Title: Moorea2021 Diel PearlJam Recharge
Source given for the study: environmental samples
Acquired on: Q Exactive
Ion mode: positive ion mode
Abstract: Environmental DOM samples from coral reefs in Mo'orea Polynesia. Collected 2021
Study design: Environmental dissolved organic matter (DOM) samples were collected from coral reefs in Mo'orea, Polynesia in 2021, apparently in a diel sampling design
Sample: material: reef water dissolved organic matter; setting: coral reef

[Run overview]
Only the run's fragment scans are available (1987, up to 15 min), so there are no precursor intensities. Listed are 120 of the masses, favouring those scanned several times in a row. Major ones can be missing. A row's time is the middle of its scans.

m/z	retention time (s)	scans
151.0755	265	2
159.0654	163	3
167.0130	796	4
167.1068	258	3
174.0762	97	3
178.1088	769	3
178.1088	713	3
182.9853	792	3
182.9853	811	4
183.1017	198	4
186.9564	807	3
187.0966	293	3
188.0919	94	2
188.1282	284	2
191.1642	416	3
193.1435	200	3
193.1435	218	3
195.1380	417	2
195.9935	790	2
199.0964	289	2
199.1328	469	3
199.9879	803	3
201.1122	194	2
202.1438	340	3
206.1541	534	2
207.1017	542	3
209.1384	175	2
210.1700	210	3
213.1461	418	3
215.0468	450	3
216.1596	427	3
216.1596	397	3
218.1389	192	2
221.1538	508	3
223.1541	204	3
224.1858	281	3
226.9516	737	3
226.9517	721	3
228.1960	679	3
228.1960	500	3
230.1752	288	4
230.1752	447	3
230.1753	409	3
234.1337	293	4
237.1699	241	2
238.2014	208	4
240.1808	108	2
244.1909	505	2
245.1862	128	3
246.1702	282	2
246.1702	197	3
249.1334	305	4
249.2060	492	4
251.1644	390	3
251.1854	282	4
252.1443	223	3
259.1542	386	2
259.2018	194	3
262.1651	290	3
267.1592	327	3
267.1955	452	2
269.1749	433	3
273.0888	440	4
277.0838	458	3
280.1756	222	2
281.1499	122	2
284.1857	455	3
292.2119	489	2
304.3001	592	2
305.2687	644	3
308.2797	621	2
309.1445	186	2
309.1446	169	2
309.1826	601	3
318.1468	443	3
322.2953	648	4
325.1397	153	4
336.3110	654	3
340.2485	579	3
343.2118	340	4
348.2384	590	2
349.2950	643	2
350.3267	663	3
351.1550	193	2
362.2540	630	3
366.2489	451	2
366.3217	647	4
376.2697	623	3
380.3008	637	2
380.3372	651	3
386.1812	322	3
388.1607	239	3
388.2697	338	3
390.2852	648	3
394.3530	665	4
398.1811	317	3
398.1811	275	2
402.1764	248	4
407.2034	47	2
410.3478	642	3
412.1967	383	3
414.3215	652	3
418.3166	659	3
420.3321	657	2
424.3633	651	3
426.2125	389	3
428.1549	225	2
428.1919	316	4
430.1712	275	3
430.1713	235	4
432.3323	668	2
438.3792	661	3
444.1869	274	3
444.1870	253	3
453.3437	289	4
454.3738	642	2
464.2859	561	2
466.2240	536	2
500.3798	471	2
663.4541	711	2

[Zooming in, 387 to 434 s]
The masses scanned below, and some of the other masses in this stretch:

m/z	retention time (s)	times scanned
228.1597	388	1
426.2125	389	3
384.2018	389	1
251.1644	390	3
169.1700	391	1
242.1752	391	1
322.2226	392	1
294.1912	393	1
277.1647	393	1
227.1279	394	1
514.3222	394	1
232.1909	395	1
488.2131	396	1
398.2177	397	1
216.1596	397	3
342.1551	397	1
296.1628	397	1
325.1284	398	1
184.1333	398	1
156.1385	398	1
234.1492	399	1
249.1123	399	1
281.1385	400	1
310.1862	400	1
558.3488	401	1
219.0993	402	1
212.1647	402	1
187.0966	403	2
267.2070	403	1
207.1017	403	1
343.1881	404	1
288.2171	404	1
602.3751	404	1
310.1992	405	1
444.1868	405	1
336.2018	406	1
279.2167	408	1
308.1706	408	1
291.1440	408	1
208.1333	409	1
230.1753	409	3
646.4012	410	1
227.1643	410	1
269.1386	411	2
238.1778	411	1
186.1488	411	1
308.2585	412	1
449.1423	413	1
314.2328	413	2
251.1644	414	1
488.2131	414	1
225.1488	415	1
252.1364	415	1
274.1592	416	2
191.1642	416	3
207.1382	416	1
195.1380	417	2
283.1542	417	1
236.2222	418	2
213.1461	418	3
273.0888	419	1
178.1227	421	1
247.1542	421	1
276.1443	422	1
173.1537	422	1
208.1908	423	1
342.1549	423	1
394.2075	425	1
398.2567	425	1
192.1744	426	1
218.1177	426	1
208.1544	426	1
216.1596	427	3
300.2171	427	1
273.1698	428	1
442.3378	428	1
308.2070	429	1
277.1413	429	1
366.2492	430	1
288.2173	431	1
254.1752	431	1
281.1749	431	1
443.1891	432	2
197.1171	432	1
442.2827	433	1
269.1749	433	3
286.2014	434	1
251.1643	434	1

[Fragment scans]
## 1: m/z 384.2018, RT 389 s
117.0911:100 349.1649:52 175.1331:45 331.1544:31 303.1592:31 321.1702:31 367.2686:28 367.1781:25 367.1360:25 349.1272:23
Ion C19H30NO7+, likely [M+NH4]+ of C19H26O7; structure open.
Annotated peaks:
- 117.0911 C6H13O2+
- 175.1331 C9H19O3+
- 303.1592 C18H23O4+
- 321.1702 C18H25O5+
- 331.1544 C19H23O5+
- 349.1649 C19H25O6+

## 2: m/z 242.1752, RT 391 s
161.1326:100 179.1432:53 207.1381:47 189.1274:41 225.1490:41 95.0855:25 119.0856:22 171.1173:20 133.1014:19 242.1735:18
Ion formula C13H24NO3+; adduct and structure open.
Annotated peaks:
- 95.0855 C7H11+
- 119.0856 C9H11+
- 133.1014 C10H13+
- 161.1326 C12H17+
- 171.1173 C13H15+
- 179.1432 C12H19O+
- 189.1274 C13H17O+
- 207.1381 C13H19O2+
- 225.1490 C13H21O3+
- 242.1735 C13H24NO3+ (precursor)

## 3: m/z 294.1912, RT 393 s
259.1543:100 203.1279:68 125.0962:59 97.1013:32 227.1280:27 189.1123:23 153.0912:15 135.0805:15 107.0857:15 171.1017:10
Ion C13H28NO6+, likely [M+NH4]+ of C13H24O6; structure open.
Annotated peaks:
- 97.1013 C7H13+
- 107.0857 C8H11+
- 125.0962 C8H13O+
- 135.0805 C9H11O+
- 153.0912 C9H13O2+
- 189.1123 C9H17O4+
- 203.1279 C10H19O4+
- 227.1280 C12H19O4+
- 259.1543 C13H23O5+
Structure candidates for C13H24O6 [M+NH4]+, most likely first:
- 9-O-(2,3-dihydroxypropyl) 1-O-methyl nonanedioate, COC(=O)CCCCCCCC(=O)OCC(O)CO (in silico) 9%
- COC(=O)CCCCCCCC(=O)OC(CO)CO (in silico) 3%
- other 88%

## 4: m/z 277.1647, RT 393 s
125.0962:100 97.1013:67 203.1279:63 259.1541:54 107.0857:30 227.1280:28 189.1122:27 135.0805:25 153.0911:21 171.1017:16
Elutes with scan 3, and together they fit one molecule, C13H24O6, as [M+NH4]+ there and [M+H]+ here. That would make the ion C13H25O6+.
Annotated peaks:
- 97.1013 C7H13+
- 107.0857 C8H11+
- 125.0962 C8H13O+
- 135.0805 C9H11O+
- 171.1017 C9H15O3+
- 189.1122 C9H17O4+
- 203.1279 C10H19O4+
- 227.1280 C12H19O4+
- 259.1541 C13H23O5+
Structure candidates for C13H24O6 [M+H]+, most likely first:
- 9-O-(2,3-dihydroxypropyl) 1-O-methyl nonanedioate, COC(=O)CCCCCCCC(=O)OCC(O)CO (in silico) 7%
- other 93%

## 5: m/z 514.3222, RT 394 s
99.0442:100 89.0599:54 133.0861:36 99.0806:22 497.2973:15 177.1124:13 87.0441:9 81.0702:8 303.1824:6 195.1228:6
Ion C23H48NO11+, likely [M+NH4]+ of C23H44O11; structure open.
Annotated peaks:
- 81.0702 C6H9+
- 87.0441 C4H7O2+
- 89.0599 C4H9O2+
- 99.0442 C5H7O2+
- 99.0806 C6H11O+
- 133.0861 C6H13O3+
- 177.1124 C8H17O4+
- 195.1228 C8H19O5+
- 497.2973 C23H45O11+

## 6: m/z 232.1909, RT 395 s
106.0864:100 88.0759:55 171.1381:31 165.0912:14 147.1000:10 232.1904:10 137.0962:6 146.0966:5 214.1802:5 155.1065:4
Ion formula C12H26NO3+; adduct and structure open.
Annotated peaks:
- 88.0759 C4H10NO+
- 106.0864 C4H12NO2+
- 137.0962 C9H13O+
- 155.1065 C9H15O2+
- 171.1381 C10H19O2+
- 214.1802 C12H24NO2+
- 232.1904 C12H26NO3+ (precursor)

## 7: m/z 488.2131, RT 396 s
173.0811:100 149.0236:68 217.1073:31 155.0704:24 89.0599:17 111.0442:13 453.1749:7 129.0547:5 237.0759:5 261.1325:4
Ion C22H34NO11+, likely [M+NH4]+ of C22H30O11; structure open. Likely class: Carboxylic acids and derivatives.
Annotated peaks:
- 89.0599 C4H9O2+
- 111.0442 C6H7O2+
- 129.0547 C6H9O3+
- 149.0236 C8H5O3+
- 155.0704 C8H11O3+
- 173.0811 C8H13O4+
- 217.1073 C10H17O5+
- 237.0759 C12H13O5+
- 453.1749 C22H29O10+

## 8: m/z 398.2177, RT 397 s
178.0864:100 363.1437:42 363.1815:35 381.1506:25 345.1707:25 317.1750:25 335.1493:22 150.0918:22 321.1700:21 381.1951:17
Ion formula C20H32NO7+; adduct and structure open.
Annotated peaks:
- 150.0918 C9H12NO+
- 178.0864 C10H12NO2+
- 317.1750 C19H25O4+
- 321.1700 C18H25O5+
- 335.1493 C18H23O6+
- 345.1707 C20H25O5+
- 363.1815 C20H27O6+

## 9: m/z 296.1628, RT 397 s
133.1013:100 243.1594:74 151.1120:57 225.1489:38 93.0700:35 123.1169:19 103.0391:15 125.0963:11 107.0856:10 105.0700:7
Small ions: 151.1120 C10H15O+, 133.1013 C10H13+, 125.0963 C8H13O+, 123.1169 C9H15+, 107.0856 C8H11+, 105.0700 C8H9+, 103.0391 C4H7O3+, 93.0700 C7H9+.

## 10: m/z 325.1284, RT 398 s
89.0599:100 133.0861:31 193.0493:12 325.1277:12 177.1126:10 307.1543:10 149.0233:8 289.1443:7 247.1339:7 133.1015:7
Tentative composition C16H21O7+.
Annotated peaks:
- 89.0599 C4H9O2+
- 133.0861 C6H13O3+
- 133.1015 C10H13+
- 149.0233 C8H5O3+
- 177.1126 C8H17O4+
- 193.0493 C10H9O4+
- 247.1339 C15H19O3+
- 325.1277 C16H21O7+ (precursor)

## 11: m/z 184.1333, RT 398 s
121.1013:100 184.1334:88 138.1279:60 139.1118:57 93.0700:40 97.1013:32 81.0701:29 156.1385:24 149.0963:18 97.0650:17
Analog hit: Sebacic acid | O=C(O)CCCCCCCCC(=O)O | [M+H-H2O]+ | delta -0.9840 | +HN -O. Ion formula C10H18NO2+. The scaffold is a hypothesis.
Annotated peaks:
- 81.0701 C6H9+
- 93.0700 C7H9+
- 97.0650 C6H9O+
- 97.1013 C7H13+
- 121.1013 C9H13+
- 138.1279 C9H16N+
- 139.1118 C9H15O+
- 149.0963 C10H13O+
- 156.1385 C9H18NO+
- 184.1334 C10H18NO2+ (precursor)

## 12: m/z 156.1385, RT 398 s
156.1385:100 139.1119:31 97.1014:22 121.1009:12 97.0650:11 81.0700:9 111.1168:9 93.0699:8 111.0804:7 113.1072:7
Ion formula C9H18NO+; adduct and structure open.
Annotated peaks:
- 81.0700 C6H9+
- 93.0699 C7H9+
- 97.0650 C6H9O+
- 97.1014 C7H13+
- 111.0804 C7H11O+
- 111.1168 C8H15+
- 121.1009 C9H13+
- 139.1119 C9H15O+
- 156.1385 C9H18NO+ (precursor)

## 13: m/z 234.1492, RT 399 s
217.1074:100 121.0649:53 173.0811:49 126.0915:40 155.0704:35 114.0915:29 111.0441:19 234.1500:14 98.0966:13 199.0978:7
Ion formula C14H20NO2+; adduct and structure open.

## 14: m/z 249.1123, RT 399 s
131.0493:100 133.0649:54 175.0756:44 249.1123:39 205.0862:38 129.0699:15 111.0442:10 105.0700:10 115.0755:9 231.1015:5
Ion formula C14H17O4+; adduct and structure open.
Annotated peaks:
- 105.0700 C8H9+
- 111.0442 C6H7O2+
- 115.0755 C6H11O2+
- 129.0699 C10H9+
- 131.0493 C9H7O+
- 133.0649 C9H9O+
- 175.0756 C11H11O2+
- 205.0862 C12H13O3+
- 231.1015 C14H15O3+
- 249.1123 C14H17O4+ (precursor)

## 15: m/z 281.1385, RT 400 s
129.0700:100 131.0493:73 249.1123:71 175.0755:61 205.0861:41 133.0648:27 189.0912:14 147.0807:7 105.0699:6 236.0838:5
Ion C15H21O5+, likely [M+H]+ of C15H20O5; structure open.
Annotated peaks:
- 105.0699 C8H9+
- 129.0700 C10H9+
- 131.0493 C9H7O+
- 133.0648 C9H9O+
- 147.0807 C10H11O+
- 175.0755 C11H11O2+
- 189.0912 C12H13O2+
- 205.0861 C12H13O3+
- 249.1123 C14H17O4+

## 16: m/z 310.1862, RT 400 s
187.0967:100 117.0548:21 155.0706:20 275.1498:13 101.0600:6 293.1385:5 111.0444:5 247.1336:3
Ion formula C13H28NO7+; adduct and structure open. This scan alone may not settle the call. Some main peaks are unassigned, so the spectrum may be mixed.

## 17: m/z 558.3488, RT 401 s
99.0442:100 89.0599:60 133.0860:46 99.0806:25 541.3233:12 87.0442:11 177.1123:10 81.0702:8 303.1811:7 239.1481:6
Ion C25H52NO12+, likely [M+NH4]+ of C25H48O12; structure open.
Annotated peaks:
- 81.0702 C6H9+
- 87.0442 C4H7O2+
- 89.0599 C4H9O2+
- 99.0442 C5H7O2+
- 99.0806 C6H11O+
- 133.0860 C6H13O3+
- 177.1123 C8H17O4+
- 303.1811 C15H27O6+
- 541.3233 C25H49O12+

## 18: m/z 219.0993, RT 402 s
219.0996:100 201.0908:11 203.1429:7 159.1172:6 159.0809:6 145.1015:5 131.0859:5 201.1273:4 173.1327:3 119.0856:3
Ion C11H16NaO3+, likely [M+Na]+ of C11H16O3; structure open.
Annotated peaks:
- 119.0856 C9H11+
- 131.0859 C10H11+
- 145.1015 C11H13+
- 159.0809 C11H11O+
- 219.0996 C11H16NaO3+ (precursor)

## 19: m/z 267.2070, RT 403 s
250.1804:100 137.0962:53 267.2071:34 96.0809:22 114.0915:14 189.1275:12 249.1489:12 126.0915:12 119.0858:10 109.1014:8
Ion formula C15H27N2O2+; adduct and structure open.
Annotated peaks:
- 96.0809 C6H10N+
- 109.1014 C8H13+
- 114.0915 C6H12NO+
- 119.0858 C9H11+
- 126.0915 C7H12NO+
- 137.0962 C9H13O+
- 189.1275 C13H17O+
- 250.1804 C15H24NO2+
- 267.2071 C15H27N2O2+ (precursor)

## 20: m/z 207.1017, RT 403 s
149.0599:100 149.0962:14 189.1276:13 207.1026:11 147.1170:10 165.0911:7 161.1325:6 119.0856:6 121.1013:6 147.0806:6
Ion formula C12H15O3+; adduct and structure open.
Annotated peaks:
- 119.0856 C9H11+
- 121.1013 C9H13+
- 147.0806 C10H11O+
- 149.0599 C9H9O2+
- 149.0962 C10H13O+
- 165.0911 C10H13O2+
- 207.1026 C12H15O3+ (precursor)

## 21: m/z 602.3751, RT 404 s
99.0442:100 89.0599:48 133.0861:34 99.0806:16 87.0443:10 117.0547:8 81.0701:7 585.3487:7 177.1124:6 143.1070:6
Ion C27H56NO13+, likely [M+NH4]+ of C27H52O13; structure open.
Annotated peaks:
- 81.0701 C6H9+
- 87.0443 C4H7O2+
- 89.0599 C4H9O2+
- 99.0442 C5H7O2+
- 99.0806 C6H11O+
- 117.0547 C5H9O3+
- 133.0861 C6H13O3+
- 143.1070 C8H15O2+
- 177.1124 C8H17O4+
- 585.3487 C27H53O13+

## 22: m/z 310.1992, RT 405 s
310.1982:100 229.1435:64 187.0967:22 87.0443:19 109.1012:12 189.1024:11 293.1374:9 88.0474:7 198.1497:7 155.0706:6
Ion formula C15H29NNaO4+; adduct and structure open. Another ion of the same compound would help confirm this.
Annotated peaks:
- 87.0443 C4H7O2+
- 109.1012 C8H13+
- 155.0706 C8H11O3+
- 187.0967 C9H15O4+
- 198.1497 C11H20NO2+
- 229.1435 C12H21O4+
- 310.1982 C15H29NNaO4+ (precursor)

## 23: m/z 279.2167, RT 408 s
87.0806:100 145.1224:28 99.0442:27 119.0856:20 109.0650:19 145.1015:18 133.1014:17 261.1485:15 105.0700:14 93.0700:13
Ion C14H31O5+, likely [M+H]+ of C14H30O5; structure open.
Annotated peaks:
- 87.0806 C5H11O+
- 93.0700 C7H9+
- 99.0442 C5H7O2+
- 105.0700 C8H9+
- 109.0650 C7H9O+
- 119.0856 C9H11+
- 133.1014 C10H13+
- 145.1015 C11H13+
- 145.1224 C8H17O2+
Structure candidates for C14H30O5 [M+H]+, most likely first:
- CCOCC(C)OCC(C)OCC(C)OCC(C)O 12%
- 2-[2-[2-(2-ethoxypropoxy)propoxy]propoxy]propan-1-ol, CCOC(C)COC(C)COC(C)COC(C)CO 10%
- other 78%

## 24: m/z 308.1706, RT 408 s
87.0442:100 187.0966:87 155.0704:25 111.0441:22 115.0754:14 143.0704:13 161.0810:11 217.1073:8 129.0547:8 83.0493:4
Ion C13H26NO7+, likely [M+NH4]+ of C13H22O7; structure open.
Annotated peaks:
- 87.0442 C4H7O2+
- 111.0441 C6H7O2+
- 115.0754 C6H11O2+
- 129.0547 C6H9O3+
- 143.0704 C7H11O3+
- 155.0704 C8H11O3+
- 161.0810 C7H13O4+
- 187.0966 C9H15O4+
- 217.1073 C10H17O5+
Structure candidates for C13H22O7 [M+NH4]+, most likely first:
- COC(=O)CCCCC(=O)OCCOCCOC(C)=O (in silico) 11%
- other 89%

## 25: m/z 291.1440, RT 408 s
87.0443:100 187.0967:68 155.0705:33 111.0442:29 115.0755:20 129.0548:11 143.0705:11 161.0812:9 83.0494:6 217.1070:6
Elutes with scan 24, and together they fit one molecule, C13H22O7, as [M+NH4]+ there and [M+H]+ here. That would make the ion C13H23O7+.
Annotated peaks:
- 83.0494 C5H7O+
- 87.0443 C4H7O2+
- 111.0442 C6H7O2+
- 115.0755 C6H11O2+
- 129.0548 C6H9O3+
- 143.0705 C7H11O3+
- 155.0705 C8H11O3+
- 161.0812 C7H13O4+
- 187.0967 C9H15O4+
- 217.1070 C10H17O5+

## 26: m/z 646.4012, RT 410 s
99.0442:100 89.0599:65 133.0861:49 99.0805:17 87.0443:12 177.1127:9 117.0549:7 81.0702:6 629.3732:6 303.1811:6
Ion C29H60NO14+, likely [M+NH4]+ of C29H56O14; structure open. Likely class: Carboxylic acids and derivatives.
Annotated peaks:
- 81.0702 C6H9+
- 87.0443 C4H7O2+
- 89.0599 C4H9O2+
- 99.0442 C5H7O2+
- 99.0805 C6H11O+
- 117.0549 C5H9O3+
- 133.0861 C6H13O3+
- 177.1127 C8H17O4+
- 303.1811 C15H27O6+
- 629.3732 C29H57O14+
Structure candidates for C29H56O14 [M+NH4]+, most likely first:
- C#CCOCCOCCOCCOCCOCCOCCOCCOCCOCCOCCOCCOCCOCCO 21%
- other 79%

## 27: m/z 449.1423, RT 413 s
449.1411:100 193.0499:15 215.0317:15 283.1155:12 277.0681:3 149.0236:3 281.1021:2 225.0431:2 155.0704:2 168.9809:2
Ion C20H26NaO10+, likely [M+Na]+ of C20H26O10; structure open.
Annotated peaks:
- 149.0236 C8H5O3+
- 155.0704 C8H11O3+
- 193.0499 C10H9O4+
- 215.0317 C10H8NaO4+
- 277.0681 C12H14NaO6+
- 281.1021 C14H17O6+
- 283.1155 C12H20NaO6+
- 449.1411 C20H26NaO10+ (precursor)
Structure candidates for C20H26O10 [M+Na]+, most likely first:
- O=C(O)CCCCC(=O)OCCOCCOCCOC(=O)c1ccc(C(=O)O)cc1 (in silico) 12%
- other 88%

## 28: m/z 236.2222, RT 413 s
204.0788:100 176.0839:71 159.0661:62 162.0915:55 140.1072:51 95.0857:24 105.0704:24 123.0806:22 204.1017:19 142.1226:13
Unknown.

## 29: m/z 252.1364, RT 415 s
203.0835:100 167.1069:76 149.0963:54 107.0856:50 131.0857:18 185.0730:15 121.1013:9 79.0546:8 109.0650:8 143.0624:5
Tentative composition C11H23ClNO3+.
Annotated peaks:
- 79.0546 C6H7+
- 107.0856 C8H11+
- 109.0650 C7H9O+
- 121.1013 C9H13+
- 131.0857 C10H11+
- 143.0624 C8H12Cl+
- 185.0730 C10H14ClO+
- 203.0835 C10H16ClO2+

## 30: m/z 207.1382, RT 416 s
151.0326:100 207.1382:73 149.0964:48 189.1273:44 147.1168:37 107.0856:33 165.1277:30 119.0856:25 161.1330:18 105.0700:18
Ion formula C13H19O2+; adduct and structure open.
Annotated peaks:
- 105.0700 C8H9+
- 107.0856 C8H11+
- 119.0856 C9H11+
- 147.1168 C11H15+
- 149.0964 C10H13O+
- 161.1330 C12H17+
- 165.1277 C11H17O+
- 189.1273 C13H17O+
- 207.1382 C13H19O2+ (precursor)

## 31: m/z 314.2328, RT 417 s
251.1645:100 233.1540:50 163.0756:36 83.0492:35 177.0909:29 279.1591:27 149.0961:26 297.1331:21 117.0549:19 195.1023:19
Ion C17H32NO4+, likely [M+NH4]+ of C17H28O4; structure open.
Annotated peaks:
- 83.0492 C5H7O+
- 117.0549 C5H9O3+
- 149.0961 C10H13O+
- 163.0756 C10H11O2+
- 233.1540 C15H21O2+
- 251.1645 C15H23O3+

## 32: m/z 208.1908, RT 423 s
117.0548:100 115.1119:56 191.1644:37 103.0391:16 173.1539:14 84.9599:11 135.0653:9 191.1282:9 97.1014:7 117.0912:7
Ion C10H26NO3+, likely [M+NH4]+ of C10H22O3; structure open.

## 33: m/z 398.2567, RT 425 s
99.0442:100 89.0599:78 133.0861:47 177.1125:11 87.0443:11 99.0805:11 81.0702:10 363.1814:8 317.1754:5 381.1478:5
Small ions: 133.0861 C6H13O3+, 99.0805 C6H11O+, 99.0442 C5H7O2+, 89.0599 C4H9O2+, 87.0443 C4H7O2+, 81.0702 C6H9+.

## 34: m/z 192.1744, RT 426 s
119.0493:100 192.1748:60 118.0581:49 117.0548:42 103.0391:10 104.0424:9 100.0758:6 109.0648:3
No confident match or formula.

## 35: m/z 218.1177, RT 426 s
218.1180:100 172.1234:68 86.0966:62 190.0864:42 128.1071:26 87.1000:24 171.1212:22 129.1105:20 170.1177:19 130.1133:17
Tentative composition C13H16NO2+.

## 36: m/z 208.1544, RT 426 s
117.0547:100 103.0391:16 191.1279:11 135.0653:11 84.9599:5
Ion C9H22NO4+, likely [M+NH4]+ of C9H18O4; structure open. Some main peaks are unassigned, so the spectrum may be mixed.

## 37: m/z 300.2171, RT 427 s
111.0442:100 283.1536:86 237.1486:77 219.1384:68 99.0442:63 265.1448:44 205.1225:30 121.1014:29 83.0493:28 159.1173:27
Ion C16H30NO4+, likely [M+NH4]+ of C16H26O4; structure open.
Annotated peaks:
- 83.0493 C5H7O+
- 99.0442 C5H7O2+
- 111.0442 C6H7O2+
- 121.1014 C9H13+
- 159.1173 C12H15+
- 205.1225 C13H17O2+
- 219.1384 C14H19O2+
- 237.1486 C14H21O3+

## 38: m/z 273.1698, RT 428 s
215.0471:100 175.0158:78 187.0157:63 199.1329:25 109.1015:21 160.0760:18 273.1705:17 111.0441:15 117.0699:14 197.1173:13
Tentative composition C14H25O5+. Another ion of the same compound would help confirm this. Some main peaks are unassigned, so the spectrum may be mixed.

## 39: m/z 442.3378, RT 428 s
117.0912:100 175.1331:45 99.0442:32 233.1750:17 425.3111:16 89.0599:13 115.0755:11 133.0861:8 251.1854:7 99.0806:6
Tentatively PPG (7), CC(O)COC(C)COC(C)COC(C)COC(C)COC(C)COC(C)CO or a related isomer (C21H44O8, [M+NH4]+).
Annotated peaks:
- 89.0599 C4H9O2+
- 99.0442 C5H7O2+
- 99.0806 C6H11O+
- 115.0755 C6H11O2+
- 117.0912 C6H13O2+
- 133.0861 C6H13O3+
- 175.1331 C9H19O3+
- 233.1750 C12H25O4+
- 251.1854 C12H27O5+
- 425.3111 C21H45O8+
Structure candidates for C21H44O8 [M+NH4]+, most likely first:
- PPG (7), CC(O)COC(C)COC(C)COC(C)COC(C)COC(C)COC(C)CO 8%
- OCCCOCCCOCCCOCCCOCCCOCCCOCCCO 3%
- other 89%

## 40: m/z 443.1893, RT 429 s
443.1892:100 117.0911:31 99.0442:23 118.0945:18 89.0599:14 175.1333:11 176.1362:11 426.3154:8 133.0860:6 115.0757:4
Ion C19H32NaO10+, likely [M+Na]+ of C19H32O10; structure open. This scan alone may not settle the call.
Annotated peaks:
- 89.0599 C4H9O2+
- 99.0442 C5H7O2+
- 115.0757 C6H11O2+
- 117.0911 C6H13O2+
- 133.0860 C6H13O3+
- 175.1333 C9H19O3+
- 443.1892 C19H32NaO10+ (precursor)

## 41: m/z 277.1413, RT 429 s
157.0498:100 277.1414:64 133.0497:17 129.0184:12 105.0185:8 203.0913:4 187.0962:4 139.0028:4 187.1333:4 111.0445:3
Tentative composition C14H22NaO4+. Another ion of the same compound would help confirm this.
Annotated peaks:
- 105.0185 C3H5O4+
- 129.0184 C5H5O4+
- 133.0497 C5H9O4+
- 157.0498 C7H9O4+
- 277.1414 C14H22NaO4+ (precursor)

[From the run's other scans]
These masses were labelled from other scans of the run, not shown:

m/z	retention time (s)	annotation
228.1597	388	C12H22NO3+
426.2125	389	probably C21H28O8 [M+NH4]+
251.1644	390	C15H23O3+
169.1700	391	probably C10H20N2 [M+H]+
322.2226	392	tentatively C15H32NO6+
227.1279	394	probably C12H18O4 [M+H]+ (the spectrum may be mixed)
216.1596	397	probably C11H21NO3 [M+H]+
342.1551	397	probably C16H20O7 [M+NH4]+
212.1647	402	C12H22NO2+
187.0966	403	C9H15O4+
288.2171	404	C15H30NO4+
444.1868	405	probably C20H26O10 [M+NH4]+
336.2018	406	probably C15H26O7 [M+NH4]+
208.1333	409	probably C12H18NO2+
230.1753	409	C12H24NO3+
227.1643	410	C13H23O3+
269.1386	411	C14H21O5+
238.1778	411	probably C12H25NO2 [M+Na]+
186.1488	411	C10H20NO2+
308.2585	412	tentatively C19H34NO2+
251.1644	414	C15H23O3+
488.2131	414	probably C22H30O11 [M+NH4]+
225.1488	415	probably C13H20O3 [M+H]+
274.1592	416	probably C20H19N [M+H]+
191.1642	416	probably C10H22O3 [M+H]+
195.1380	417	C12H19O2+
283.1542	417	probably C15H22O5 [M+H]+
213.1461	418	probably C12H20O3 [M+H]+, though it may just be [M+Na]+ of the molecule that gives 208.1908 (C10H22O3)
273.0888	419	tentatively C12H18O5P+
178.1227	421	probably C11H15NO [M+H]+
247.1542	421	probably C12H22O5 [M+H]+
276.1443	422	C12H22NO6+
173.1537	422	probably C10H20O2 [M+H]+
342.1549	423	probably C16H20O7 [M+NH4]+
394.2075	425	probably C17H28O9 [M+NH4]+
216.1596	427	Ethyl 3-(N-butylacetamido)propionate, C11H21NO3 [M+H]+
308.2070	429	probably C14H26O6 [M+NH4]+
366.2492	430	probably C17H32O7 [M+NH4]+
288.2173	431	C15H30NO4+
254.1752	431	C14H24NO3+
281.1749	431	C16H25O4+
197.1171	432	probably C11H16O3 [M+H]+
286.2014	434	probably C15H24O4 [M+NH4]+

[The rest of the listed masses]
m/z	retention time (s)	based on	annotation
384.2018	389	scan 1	probably C19H26O7 [M+NH4]+
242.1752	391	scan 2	C13H24NO3+
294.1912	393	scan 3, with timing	probably [M+NH4]+ of the molecule that gives 277.1647 (C13H24O6)
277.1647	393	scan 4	probably C13H24O6 [M+H]+
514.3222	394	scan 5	probably C23H44O11 [M+NH4]+, in a PEG-type series, so probably a contaminant
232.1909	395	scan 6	C12H26NO3+
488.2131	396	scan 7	probably C22H30O11 [M+NH4]+
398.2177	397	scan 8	C20H32NO7+
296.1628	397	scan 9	unlabelled
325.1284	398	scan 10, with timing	probably [M+H]+ of the molecule that gives 342.1551 (C16H20O7)
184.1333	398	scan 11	C10H18NO2+
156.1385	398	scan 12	C9H18NO+
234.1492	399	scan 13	probably C14H20NO2+
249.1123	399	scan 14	C14H17O4+
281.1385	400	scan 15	probably C15H20O5 [M+H]+
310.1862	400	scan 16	probably C13H28NO7+ (the spectrum may be mixed)
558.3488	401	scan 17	probably C25H48O12 [M+NH4]+, in a PEG-type series, so probably a contaminant
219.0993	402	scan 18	probably C11H16O3 [M+Na]+
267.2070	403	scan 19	C15H27N2O2+
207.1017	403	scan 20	C12H15O3+
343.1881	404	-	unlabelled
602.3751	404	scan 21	probably C27H52O13 [M+NH4]+, in a PEG-type series, so probably a contaminant
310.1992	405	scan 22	probably C15H29NNaO4+
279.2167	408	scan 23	probably C14H30O5 [M+H]+
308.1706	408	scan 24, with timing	probably [M+NH4]+ of the molecule that gives 291.1440 (C13H22O7)
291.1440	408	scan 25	probably C13H22O7 [M+H]+
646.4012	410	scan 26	probably C29H56O14 [M+NH4]+, in a PEG-type series, so probably a contaminant
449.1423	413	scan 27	probably C20H26O10 [M+Na]+
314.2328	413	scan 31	probably C17H28O4 [M+NH4]+
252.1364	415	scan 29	tentatively C11H23ClNO3+
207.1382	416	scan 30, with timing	probably [M+H-H2O]+ of the molecule that gives 225.1488 (C13H20O3)
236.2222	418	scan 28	unlabelled
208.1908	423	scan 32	probably C10H22O3 [M+NH4]+
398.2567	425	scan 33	unlabelled
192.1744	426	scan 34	unlabelled
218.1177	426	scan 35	tentatively C13H16NO2+
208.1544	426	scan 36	probably C9H18O4 [M+NH4]+ (the spectrum may be mixed)
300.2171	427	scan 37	probably C16H26O4 [M+NH4]+
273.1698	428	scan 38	tentatively C14H25O5+ (the spectrum may be mixed)
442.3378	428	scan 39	tentatively PPG (7) or an isomer, C21H44O8 [M+NH4]+, usually a lab contaminant
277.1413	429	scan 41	tentatively C14H22NaO4+
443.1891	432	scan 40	probably C19H32O10 [M+Na]+
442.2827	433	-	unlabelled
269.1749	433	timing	probably [M+H]+ of the molecule that gives 286.2014 (C15H24O4)
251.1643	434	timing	probably [M+H-H2O]+ of the molecule that gives 286.2014 (C15H24O4)

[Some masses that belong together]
- At 393 s, 2 masses probably come from one molecule, C13H24O6: 277.1647 [M+H]+ and 294.1912 [M+NH4]+.
- At 397 s, 2 masses probably come from one molecule, C16H20O7: 342.1551 [M+NH4]+ and 325.1284 [M+H]+.
- At 408 s, 2 masses probably come from one molecule, C13H22O7: 291.1440 [M+H]+ and 308.1706 [M+NH4]+.
- At 415 s, 2 masses probably come from one molecule, C13H20O3: 225.1488 [M+H]+ and 207.1382 [M+H-H2O]+.
- At 434 s, 3 masses probably come from one molecule, C15H24O4: 286.2014 [M+NH4]+, 269.1749 [M+H]+ and 251.1643 [M+H-H2O]+.